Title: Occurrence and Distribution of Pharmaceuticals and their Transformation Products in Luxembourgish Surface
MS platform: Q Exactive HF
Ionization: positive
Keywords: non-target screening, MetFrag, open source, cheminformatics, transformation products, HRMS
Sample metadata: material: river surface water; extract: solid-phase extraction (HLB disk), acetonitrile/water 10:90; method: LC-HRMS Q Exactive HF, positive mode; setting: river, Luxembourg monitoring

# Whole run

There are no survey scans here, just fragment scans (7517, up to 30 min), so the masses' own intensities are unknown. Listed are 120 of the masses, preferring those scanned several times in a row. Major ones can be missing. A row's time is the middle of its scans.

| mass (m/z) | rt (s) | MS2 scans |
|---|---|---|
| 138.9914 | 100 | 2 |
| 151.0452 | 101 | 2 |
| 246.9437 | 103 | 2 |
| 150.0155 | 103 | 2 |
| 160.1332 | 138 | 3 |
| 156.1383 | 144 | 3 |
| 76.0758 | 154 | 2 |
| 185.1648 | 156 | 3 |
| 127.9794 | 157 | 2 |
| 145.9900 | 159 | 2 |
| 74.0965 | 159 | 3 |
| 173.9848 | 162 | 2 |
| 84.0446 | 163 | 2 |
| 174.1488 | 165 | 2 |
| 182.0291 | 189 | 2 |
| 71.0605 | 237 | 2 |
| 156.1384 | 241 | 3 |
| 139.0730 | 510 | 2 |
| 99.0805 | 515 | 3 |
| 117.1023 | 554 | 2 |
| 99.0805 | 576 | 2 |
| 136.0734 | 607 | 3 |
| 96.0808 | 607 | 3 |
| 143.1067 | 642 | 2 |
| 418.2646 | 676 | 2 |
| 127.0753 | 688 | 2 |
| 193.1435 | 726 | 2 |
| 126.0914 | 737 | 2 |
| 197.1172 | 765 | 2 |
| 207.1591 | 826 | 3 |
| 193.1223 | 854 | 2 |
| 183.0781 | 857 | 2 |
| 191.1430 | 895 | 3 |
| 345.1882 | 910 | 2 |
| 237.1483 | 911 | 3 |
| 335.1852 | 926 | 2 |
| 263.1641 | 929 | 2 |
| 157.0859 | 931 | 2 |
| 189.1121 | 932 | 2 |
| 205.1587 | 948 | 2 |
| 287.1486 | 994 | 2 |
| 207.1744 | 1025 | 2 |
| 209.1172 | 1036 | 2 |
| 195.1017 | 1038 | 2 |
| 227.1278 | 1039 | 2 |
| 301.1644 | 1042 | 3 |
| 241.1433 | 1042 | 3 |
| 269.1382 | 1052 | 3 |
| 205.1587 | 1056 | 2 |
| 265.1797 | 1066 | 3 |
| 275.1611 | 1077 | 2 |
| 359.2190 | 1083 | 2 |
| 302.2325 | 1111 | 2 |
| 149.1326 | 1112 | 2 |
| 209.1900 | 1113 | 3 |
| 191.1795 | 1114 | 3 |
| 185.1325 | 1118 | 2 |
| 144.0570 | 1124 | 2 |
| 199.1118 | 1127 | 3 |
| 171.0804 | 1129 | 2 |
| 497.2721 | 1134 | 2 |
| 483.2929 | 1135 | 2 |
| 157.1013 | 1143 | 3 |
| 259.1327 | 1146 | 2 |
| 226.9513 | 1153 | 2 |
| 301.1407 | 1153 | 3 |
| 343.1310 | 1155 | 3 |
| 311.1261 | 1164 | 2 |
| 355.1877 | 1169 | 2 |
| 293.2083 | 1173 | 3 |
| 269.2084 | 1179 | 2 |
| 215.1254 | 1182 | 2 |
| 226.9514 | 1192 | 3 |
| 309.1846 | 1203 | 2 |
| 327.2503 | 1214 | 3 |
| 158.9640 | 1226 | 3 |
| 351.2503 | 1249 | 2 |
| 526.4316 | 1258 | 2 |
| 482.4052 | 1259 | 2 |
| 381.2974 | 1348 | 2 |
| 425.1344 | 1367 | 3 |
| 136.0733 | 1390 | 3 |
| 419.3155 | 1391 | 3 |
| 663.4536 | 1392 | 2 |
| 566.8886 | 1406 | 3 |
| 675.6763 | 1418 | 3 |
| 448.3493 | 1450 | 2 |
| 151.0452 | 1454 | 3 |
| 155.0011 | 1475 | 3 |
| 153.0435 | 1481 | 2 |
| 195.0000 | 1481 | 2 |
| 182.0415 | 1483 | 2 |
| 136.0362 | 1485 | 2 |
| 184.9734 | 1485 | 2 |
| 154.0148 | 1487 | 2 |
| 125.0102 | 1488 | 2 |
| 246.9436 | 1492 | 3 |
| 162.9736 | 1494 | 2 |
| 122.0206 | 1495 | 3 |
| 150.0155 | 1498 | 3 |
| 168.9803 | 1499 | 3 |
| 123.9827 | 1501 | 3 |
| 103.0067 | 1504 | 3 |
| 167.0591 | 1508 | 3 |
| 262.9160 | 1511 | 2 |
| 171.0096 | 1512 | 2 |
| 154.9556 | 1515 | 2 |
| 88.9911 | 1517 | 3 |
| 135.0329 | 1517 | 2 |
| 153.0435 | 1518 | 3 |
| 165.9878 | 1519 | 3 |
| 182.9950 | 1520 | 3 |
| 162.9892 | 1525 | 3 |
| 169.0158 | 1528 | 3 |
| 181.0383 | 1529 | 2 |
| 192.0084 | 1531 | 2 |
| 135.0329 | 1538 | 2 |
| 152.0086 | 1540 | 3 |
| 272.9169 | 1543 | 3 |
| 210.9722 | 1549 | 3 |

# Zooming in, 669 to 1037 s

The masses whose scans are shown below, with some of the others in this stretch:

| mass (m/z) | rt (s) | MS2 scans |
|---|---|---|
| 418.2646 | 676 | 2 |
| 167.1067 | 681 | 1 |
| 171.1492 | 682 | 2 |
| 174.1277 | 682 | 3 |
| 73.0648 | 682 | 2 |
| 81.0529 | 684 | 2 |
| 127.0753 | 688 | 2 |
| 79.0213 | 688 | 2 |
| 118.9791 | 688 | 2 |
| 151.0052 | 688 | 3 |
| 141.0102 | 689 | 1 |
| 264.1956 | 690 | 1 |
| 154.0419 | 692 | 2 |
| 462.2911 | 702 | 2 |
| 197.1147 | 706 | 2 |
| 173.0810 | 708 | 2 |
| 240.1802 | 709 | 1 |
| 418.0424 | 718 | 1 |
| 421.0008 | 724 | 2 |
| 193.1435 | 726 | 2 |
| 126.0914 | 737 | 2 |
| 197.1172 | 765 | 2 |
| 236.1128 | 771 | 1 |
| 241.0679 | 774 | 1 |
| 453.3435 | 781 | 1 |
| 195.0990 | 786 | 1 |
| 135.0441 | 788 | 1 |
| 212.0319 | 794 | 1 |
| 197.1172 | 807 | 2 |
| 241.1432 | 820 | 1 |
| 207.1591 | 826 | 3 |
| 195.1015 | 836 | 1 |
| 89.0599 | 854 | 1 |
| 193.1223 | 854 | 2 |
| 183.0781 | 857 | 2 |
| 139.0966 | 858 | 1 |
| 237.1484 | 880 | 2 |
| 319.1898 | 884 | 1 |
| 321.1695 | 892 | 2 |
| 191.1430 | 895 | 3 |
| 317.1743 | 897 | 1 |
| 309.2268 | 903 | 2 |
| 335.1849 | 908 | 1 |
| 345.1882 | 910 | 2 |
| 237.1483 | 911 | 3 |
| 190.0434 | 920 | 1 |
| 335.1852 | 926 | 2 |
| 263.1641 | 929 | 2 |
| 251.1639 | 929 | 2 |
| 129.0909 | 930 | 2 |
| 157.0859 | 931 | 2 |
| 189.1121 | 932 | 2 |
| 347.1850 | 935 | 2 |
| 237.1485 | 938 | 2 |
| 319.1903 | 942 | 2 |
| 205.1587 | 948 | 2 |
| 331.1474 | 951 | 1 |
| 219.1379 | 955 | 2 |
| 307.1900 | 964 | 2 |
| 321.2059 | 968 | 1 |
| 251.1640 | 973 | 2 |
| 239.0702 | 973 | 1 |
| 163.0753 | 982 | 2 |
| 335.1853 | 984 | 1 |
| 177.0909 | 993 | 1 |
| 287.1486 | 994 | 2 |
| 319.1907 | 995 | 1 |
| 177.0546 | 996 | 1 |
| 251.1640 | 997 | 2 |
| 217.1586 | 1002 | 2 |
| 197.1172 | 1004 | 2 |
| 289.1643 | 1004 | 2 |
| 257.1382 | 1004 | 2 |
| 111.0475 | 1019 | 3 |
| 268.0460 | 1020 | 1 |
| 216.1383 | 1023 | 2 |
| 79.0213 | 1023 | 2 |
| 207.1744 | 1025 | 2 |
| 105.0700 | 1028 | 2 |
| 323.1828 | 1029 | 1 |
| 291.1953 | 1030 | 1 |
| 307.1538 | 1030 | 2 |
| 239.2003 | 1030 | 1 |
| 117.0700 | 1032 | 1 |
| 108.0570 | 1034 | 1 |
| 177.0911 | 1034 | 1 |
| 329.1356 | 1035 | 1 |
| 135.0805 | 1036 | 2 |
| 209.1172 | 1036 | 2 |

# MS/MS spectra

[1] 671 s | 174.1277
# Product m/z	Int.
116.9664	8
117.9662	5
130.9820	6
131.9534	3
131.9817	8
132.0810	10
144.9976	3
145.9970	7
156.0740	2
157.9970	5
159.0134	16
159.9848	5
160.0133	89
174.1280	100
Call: Best ion formula, uncertain: C12H16N+. Another ion of the same compound would help confirm this.

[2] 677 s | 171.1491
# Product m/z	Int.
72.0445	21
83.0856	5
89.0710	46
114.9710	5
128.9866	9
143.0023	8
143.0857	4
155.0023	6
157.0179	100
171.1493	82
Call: Best ion formula, uncertain: C9H19N2O+.

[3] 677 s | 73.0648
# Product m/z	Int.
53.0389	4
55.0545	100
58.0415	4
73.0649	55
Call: Likely formula C4H8O ([M+H]+, ion C4H9O+). Confidence 0.95. Likely class: Organooxygen compounds.
Ranked candidates for C4H8O [M+H]+:
Butanone, CCC(C)=O: 47%
2-methylpropanal, CC(C)C=O: 11%
not listed: 42%
Peak formulas, by exact mass:
m/z 55.0545 C4H7+ loss of H2O
m/z 73.0649 precursor

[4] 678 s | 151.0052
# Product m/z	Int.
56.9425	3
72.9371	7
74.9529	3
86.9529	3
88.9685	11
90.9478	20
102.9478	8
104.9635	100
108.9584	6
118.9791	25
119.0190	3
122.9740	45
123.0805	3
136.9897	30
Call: Reads as inorganic or metal-containing ion. Confidence 0.80.

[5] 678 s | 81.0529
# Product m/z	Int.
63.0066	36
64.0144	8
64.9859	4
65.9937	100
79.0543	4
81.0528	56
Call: Best ion formula, uncertain: C5H6N+. The selected precursor is its M+1 isotope peak.

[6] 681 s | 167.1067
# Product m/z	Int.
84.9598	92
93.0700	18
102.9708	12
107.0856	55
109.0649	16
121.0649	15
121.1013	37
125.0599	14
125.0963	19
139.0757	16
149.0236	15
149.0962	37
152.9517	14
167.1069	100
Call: Composition C10H15O2+; not identified further. Confidence 1.00.
Peak formulas, by exact mass:
m/z 93.0700 C7H9+ loss of C3H6O2
m/z 107.0856 C8H11+ loss of C2H4O2
m/z 109.0649 C7H9O+ loss of C3H6O
m/z 121.0649 C8H9O+ loss of C2H6O
m/z 121.1013 C9H13+ loss of CH2O2
m/z 125.0599 C7H9O2+ loss of C3H6
m/z 125.0963 C8H13O+ loss of C2H2O
m/z 139.0757 C8H11O2+ loss of C2H4
m/z 149.0962 C10H13O+ loss of H2O
m/z 167.1069 precursor

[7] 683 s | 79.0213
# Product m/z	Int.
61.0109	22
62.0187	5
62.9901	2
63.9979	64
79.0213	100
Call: [M+H]+ of C2H6OS: Dimethyl sulfoxide, C[S+](C)[O-]. Confidence 0.90.
Ranked candidates for C2H6OS [M+H]+:
Dimethyl sulfoxide, C[S+](C)[O-]: 90%
not listed: 10%
Peak formulas, by exact mass:
m/z 61.0109 C2H5S+ loss of H2O
m/z 79.0213 precursor

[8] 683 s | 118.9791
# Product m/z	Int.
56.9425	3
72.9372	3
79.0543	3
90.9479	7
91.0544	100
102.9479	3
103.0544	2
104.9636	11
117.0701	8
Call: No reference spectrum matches. Formula: undetermined.

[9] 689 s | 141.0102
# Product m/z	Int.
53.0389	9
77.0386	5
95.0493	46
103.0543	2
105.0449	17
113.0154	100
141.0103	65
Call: Likely formula C7H5ClO ([M+H]+, ion C7H6ClO+). Confidence 0.98. Likely class: Benzene and substituted derivatives.
Ranked candidates for C7H5ClO [M+H]+:
4-Chlorobenzaldehyde, O=Cc1ccc(Cl)cc1: 41%
2-Chlorobenzaldehyde, O=Cc1ccccc1Cl: 13%
3-chlorobenzaldehyde, O=Cc1cccc(Cl)c1: 10%
not listed: 36%
Peak formulas, by exact mass:
m/z 53.0389 C4H5+ loss of C3HClO
m/z 77.0386 C6H5+ loss of CHClO
m/z 113.0154 C6H6Cl+ loss of CO
m/z 141.0103 precursor

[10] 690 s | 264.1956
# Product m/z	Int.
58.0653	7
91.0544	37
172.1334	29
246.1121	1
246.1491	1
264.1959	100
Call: Likely formula C16H26NO2 ([M]+, ion C16H26NO2+). Confidence 0.92.
Ranked candidates:
COC(=O)CCCCC[N+](C)(C)Cc1ccccc1 as [M]+ (in silico): 21%
methyl 6-[benzyl(ethyl)amino]hexanoate, CCN(CCCCCC(=O)OC)Cc1ccccc1 as [M+H]+: 9%
not listed: 70%
Peak formulas, by exact mass:
m/z 58.0653 C3H8N+
m/z 91.0544 C7H7+
m/z 172.1334 C9H18NO2+ loss of C7H8
m/z 264.1959 precursor

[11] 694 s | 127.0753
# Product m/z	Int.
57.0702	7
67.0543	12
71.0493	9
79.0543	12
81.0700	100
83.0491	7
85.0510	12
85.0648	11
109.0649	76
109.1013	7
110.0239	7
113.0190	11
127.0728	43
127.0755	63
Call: Likely formula C7H10O2 ([M+H]+, ion C7H11O2+). Confidence 0.86.
Peak formulas, by exact mass:
m/z 57.0702 C4H9+ loss of C3H2O2
m/z 67.0543 C5H7+ loss of C2H4O2
m/z 71.0493 C4H7O+ loss of C3H4O
m/z 79.0543 C6H7+ loss of CH4O2
m/z 81.0700 C6H9+ loss of CH2O2
m/z 83.0491 C5H7O+ loss of C2H4O
m/z 85.0648 C5H9O+ loss of C2H2O
m/z 109.0649 C7H9O+ loss of H2O
m/z 127.0755 precursor

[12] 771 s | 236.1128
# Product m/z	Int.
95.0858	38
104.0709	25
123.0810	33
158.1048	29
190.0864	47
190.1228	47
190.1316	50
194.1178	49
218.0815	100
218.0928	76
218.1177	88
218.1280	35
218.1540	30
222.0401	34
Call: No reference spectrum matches. Formula: undetermined. Neutral losses: C5H8O4 to 104.0709. By mass alone: 123.0810 C8H11O+, 104.0709 C4H10NO2+.

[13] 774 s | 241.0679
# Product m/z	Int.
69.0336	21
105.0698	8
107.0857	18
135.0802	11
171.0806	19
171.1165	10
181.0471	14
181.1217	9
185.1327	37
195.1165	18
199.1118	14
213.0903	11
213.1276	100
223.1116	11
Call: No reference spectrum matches. Formula: undetermined. Neutral losses: C2H4O2 to 181.0471. By mass alone: 69.0336 C4H5O+.

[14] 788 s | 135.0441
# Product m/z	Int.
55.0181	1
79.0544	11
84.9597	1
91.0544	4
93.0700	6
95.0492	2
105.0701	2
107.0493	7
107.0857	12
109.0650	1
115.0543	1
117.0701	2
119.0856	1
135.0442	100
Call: Composition C8H7O2+; not identified further.

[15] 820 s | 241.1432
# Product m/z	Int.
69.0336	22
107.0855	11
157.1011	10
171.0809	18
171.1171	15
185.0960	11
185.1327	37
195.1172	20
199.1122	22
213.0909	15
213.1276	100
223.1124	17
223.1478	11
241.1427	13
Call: Best ion formula, uncertain: C13H21O4+. Another ion of the same compound would help confirm this.

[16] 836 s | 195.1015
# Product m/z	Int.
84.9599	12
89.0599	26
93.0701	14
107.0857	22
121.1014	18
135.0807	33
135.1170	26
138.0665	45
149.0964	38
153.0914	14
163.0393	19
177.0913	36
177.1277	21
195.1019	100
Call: Likely formula C11H14O3 ([M+H]+, ion C11H15O3+). Confidence 0.87.
Peak formulas, by exact mass:
m/z 93.0701 C7H9+
m/z 107.0857 C8H11+ loss of C3H4O3
m/z 121.1014 C9H13+ loss of C2H2O3
m/z 135.0807 C9H11O+ loss of C2H4O2
m/z 149.0964 C10H13O+ loss of CH2O2
m/z 153.0914 C9H13O2+ loss of C2H2O
m/z 177.0913 C11H13O2+ loss of H2O
m/z 195.1019 precursor

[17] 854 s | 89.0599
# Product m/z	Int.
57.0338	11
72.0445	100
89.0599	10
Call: Best ion formula, uncertain: C4H9O2+. Much of the strong signal is not assigned to this ion.

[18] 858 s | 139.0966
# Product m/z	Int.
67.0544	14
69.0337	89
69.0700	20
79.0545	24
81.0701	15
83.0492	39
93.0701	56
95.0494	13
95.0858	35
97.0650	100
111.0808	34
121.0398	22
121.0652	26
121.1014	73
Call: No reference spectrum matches. Formula: undetermined.

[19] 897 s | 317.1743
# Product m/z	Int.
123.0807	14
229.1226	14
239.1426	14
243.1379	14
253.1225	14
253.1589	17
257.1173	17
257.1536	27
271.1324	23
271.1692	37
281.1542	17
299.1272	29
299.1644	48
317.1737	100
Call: Likely formula C19H24O4 ([M+H]+, ion C19H25O4+). Confidence 0.71.
Peak formulas, by exact mass:
m/z 123.0807 C8H11O+
m/z 229.1226 C15H17O2+ loss of C4H8O2
m/z 239.1426 C17H19O+ loss of C2H6O3
m/z 243.1379 C16H19O2+ loss of C3H6O2
m/z 253.1225 C17H17O2+
m/z 253.1589 C18H21O+ loss of CH2O2 + H2O
m/z 257.1173 C16H17O3+ loss of C3H8O
m/z 257.1536 C17H21O2+ loss of C2H4O2
m/z 271.1324 C17H19O3+ loss of C2H6O
m/z 271.1692 C18H23O2+ loss of CH2O2
m/z 281.1542 C19H21O2+ loss of 2 H2O
m/z 299.1644 C19H23O3+ loss of H2O
m/z 317.1737 precursor

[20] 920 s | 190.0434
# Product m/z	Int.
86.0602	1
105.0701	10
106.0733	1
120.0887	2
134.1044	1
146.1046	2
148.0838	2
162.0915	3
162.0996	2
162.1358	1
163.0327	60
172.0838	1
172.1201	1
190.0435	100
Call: Tentatively Tricyclazole, Cc1cccc2sc3nncn3c12 (C9H7N3S, [M+H]+). Confidence 0.58.
Ranked candidates for C9H7N3S [M+H]+:
Tricyclazole, Cc1cccc2sc3nncn3c12: 58%
not listed: 42%
Peak formulas, by exact mass:
m/z 163.0327 C8H7N2S+ loss of HCN
m/z 190.0435 precursor

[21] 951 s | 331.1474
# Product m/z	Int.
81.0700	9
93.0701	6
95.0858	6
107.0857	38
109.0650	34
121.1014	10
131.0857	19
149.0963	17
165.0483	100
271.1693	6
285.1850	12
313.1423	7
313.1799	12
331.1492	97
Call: Best ion formula, uncertain: C18H23N2O2S+. Confidence 0.65.
Peak formulas, by exact mass:
m/z 81.0700 C6H9+
m/z 93.0701 C7H9+
m/z 95.0858 C7H11+
m/z 107.0857 C8H11+
m/z 109.0650 C7H9O+
m/z 121.1014 C9H13+
m/z 131.0857 C10H11+
m/z 149.0963 C10H13O+
m/z 165.0483 C8H9N2S+
m/z 271.1693 C18H23O2+ loss of N2S
m/z 331.1492 precursor

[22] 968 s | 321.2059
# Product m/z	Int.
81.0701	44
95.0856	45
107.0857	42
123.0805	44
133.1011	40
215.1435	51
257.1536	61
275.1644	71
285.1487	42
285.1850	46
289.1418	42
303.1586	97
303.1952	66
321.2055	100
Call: Composition C19H29O4+; not identified further. Confidence 1.00.
Peak formulas, by exact mass:
m/z 81.0701 C6H9+
m/z 95.0856 C7H11+
m/z 107.0857 C8H11+
m/z 123.0805 C8H11O+
m/z 133.1011 C10H13+
m/z 215.1435 C15H19O+
m/z 257.1536 C17H21O2+
m/z 275.1644 C17H23O3+ loss of C2H6O
m/z 285.1850 C19H25O2+ loss of 2 H2O
m/z 303.1952 C19H27O3+ loss of H2O
m/z 321.2055 precursor

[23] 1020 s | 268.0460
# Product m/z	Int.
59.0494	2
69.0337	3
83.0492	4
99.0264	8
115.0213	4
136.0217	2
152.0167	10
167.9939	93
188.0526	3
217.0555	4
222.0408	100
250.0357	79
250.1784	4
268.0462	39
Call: Tentatively 2-(1,3-benzothiazol-2-ylsulfanyl)pentanoic acid, CCCC(Sc1nc2ccccc2s1)C(=O)O (C12H13NO2S2, [M+H]+). Confidence 0.58. Likely class: Benzothiazoles.
Ranked candidates for C12H13NO2S2 [M+H]+:
2-(1,3-benzothiazol-2-ylsulfanyl)pentanoic acid, CCCC(Sc1nc2ccccc2s1)C(=O)O: 58%
not listed: 42%
Peak formulas, by exact mass:
m/z 99.0264 C5H7S+
m/z 152.0167 C7H6NOS+
m/z 167.9939 C7H6NS2+
m/z 222.0408 C11H12NS2+ loss of CH2O2
m/z 250.0357 C12H12NOS2+ loss of H2O
m/z 268.0462 precursor

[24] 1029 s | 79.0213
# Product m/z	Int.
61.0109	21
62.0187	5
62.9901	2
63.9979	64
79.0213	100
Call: [M+H]+ of C2H6OS: Dimethyl sulfoxide, C[S+](C)[O-]. Confidence 0.90.
Ranked candidates for C2H6OS [M+H]+:
Dimethyl sulfoxide, C[S+](C)[O-]: 90%
not listed: 10%
Peak formulas, by exact mass:
m/z 61.0109 C2H5S+ loss of H2O
m/z 79.0213 precursor

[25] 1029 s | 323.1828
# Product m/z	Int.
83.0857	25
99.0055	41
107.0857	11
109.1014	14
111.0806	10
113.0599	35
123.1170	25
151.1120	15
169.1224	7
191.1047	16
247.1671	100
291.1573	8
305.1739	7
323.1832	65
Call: Best ion formula, uncertain: C16H28NaO5+. Confidence 0.56.
Peak formulas, by exact mass:
m/z 83.0857 C6H11+
m/z 99.0055 C2H4NaO3+
m/z 107.0857 C8H11+
m/z 109.1014 C8H13+
m/z 111.0806 C7H11O+
m/z 113.0599 C6H9O2+
m/z 123.1170 C9H15+
m/z 151.1120 C10H15O+
m/z 169.1224 C10H17O2+
m/z 191.1047 C10H16NaO2+
m/z 247.1671 C14H24NaO2+ loss of C2H4O3
m/z 291.1573 C15H24NaO4+ loss of CH4O
m/z 305.1739 C16H26NaO4+ loss of H2O
m/z 323.1832 precursor

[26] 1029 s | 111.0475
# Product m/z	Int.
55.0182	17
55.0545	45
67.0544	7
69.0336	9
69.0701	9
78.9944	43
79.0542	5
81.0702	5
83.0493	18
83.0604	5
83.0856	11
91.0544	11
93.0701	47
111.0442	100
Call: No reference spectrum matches. Formula: undetermined.

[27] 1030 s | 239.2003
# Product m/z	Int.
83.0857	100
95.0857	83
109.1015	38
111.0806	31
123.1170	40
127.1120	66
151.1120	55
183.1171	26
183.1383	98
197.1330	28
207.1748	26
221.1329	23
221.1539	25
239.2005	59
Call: Best ion formula, uncertain: C15H27O2+. Confidence 0.81.
Peak formulas, by exact mass:
m/z 83.0857 C6H11+
m/z 95.0857 C7H11+
m/z 109.1015 C8H13+
m/z 111.0806 C7H11O+
m/z 123.1170 C9H15+
m/z 127.1120 C8H15O+
m/z 151.1120 C10H15O+ loss of C5H12O
m/z 183.1383 C11H19O2+ loss of C4H8
m/z 207.1748 C14H23O+ loss of CH4O
m/z 239.2005 precursor

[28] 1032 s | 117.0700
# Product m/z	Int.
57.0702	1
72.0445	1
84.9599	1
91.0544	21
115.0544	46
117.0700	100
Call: Composition C9H9+; not identified further.

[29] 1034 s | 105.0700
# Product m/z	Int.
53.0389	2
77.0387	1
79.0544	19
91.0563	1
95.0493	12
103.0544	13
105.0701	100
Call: Composition C8H9+; not identified further.

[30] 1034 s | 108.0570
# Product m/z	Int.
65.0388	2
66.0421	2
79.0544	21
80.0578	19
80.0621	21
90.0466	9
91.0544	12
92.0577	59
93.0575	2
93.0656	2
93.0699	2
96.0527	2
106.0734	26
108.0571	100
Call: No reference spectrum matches. Formula: undetermined. Neutral losses: H2O to 90.0466, CO to 80.0621. By mass alone: 91.0544 C7H7+, 79.0544 C6H7+.

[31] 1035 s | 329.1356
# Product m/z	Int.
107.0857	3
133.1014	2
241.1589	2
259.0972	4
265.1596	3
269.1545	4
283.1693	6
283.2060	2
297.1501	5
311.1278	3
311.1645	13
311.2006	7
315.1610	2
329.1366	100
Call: Best ion formula, uncertain: C17H22NaO5+. Another ion of the same compound would help confirm this.

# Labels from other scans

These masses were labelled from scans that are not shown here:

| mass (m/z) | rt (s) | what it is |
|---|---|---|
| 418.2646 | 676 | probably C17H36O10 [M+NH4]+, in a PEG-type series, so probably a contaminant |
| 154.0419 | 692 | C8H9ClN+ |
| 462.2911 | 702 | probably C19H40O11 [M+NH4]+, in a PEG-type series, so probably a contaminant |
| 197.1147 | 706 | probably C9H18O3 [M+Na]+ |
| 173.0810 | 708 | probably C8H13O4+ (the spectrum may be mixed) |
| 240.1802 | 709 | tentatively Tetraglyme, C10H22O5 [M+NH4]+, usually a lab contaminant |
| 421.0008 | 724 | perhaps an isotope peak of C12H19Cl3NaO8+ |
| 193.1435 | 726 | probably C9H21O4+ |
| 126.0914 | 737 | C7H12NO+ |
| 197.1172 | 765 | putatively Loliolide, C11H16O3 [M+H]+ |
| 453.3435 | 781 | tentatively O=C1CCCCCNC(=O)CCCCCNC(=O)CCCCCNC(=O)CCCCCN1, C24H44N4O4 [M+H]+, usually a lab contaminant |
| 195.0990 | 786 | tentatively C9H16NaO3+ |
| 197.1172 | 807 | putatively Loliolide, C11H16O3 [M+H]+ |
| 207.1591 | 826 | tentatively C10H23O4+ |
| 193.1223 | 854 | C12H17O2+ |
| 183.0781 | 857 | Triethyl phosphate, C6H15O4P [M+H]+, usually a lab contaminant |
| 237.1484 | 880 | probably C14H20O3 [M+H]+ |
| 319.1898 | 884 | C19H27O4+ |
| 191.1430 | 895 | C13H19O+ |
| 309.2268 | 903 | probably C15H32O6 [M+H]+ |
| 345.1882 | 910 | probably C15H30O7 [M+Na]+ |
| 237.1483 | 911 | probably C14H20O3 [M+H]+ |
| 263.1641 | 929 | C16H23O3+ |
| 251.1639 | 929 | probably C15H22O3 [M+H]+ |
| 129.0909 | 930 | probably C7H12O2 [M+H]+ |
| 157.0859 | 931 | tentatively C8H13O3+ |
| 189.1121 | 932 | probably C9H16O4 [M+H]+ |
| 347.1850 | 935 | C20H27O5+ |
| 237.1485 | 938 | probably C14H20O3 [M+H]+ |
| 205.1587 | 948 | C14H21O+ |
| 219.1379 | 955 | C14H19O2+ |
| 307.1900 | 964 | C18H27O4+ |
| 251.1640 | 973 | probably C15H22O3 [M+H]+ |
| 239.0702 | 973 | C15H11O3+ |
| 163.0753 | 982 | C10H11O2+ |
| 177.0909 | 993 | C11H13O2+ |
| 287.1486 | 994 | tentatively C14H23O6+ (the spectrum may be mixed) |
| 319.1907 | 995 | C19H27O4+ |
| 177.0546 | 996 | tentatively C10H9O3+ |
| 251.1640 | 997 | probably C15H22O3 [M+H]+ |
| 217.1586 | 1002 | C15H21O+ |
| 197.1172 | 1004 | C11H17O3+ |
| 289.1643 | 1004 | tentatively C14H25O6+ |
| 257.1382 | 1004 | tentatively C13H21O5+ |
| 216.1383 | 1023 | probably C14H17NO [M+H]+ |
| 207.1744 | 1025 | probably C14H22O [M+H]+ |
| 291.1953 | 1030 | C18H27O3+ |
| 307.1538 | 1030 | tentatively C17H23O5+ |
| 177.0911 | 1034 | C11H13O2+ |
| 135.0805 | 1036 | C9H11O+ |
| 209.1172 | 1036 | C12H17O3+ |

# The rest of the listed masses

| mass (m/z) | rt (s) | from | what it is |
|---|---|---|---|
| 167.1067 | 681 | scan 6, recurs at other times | C10H15O2+ (perhaps background, or a peak's tail) |
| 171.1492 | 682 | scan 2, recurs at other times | tentatively C9H19N2O+ (perhaps background, or a peak's tail) |
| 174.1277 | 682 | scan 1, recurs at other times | tentatively C12H16N+ (perhaps background, or a peak's tail) |
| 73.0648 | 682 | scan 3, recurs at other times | probably C4H8O [M+H]+ (perhaps background, or a peak's tail) |
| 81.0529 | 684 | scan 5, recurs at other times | perhaps an isotope peak of C5H6N+ (perhaps background, or a peak's tail) |
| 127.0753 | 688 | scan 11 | probably C7H10O2 [M+H]+ |
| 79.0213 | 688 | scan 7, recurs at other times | Dimethyl sulfoxide, C2H6OS [M+H]+, usually a lab contaminant (perhaps background, or a peak's tail) |
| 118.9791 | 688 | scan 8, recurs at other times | unknown (perhaps background, or a peak's tail) |
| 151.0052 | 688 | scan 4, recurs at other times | probably an inorganic or metal-containing ion (perhaps background, or a peak's tail) |
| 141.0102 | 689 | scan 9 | probably C7H5ClO [M+H]+ |
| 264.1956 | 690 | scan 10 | probably C16H26NO2 [M]+ |
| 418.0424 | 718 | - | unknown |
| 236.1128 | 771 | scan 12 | unknown |
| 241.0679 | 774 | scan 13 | unknown |
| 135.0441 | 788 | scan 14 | probably C8H7O2+ |
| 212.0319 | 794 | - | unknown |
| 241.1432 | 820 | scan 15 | tentatively C13H21O4+ |
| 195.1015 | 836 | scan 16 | probably C11H14O3 [M+H]+ |
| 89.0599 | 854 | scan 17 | tentatively C4H9O2+ (the spectrum may be mixed) |
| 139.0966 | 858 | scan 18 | unknown |
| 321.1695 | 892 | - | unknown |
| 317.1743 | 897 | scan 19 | probably C19H24O4 [M+H]+ |
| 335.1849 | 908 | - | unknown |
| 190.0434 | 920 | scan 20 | tentatively Tricyclazole, C9H7N3S [M+H]+ |
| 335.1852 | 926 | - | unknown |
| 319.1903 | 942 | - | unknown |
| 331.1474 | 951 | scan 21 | tentatively C18H23N2O2S+ |
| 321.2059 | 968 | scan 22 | C19H29O4+ |
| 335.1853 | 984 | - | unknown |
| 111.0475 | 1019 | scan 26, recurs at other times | unknown (perhaps background, or a peak's tail) |
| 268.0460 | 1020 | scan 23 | tentatively 2-(1,3-benzothiazol-2-ylsulfanyl)pentanoic acid, C12H13NO2S2 [M+H]+ |
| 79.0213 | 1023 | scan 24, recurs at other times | Dimethyl sulfoxide, C2H6OS [M+H]+, usually a lab contaminant (perhaps background, or a peak's tail) |
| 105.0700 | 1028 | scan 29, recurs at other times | probably C8H9+ (perhaps background, or a peak's tail) |
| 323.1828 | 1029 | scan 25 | tentatively C16H28NaO5+ |
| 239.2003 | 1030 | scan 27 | tentatively C15H27O2+ |
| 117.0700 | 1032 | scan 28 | probably C9H9+ |
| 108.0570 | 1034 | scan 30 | unknown |
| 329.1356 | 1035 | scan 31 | tentatively C17H22NaO5+ |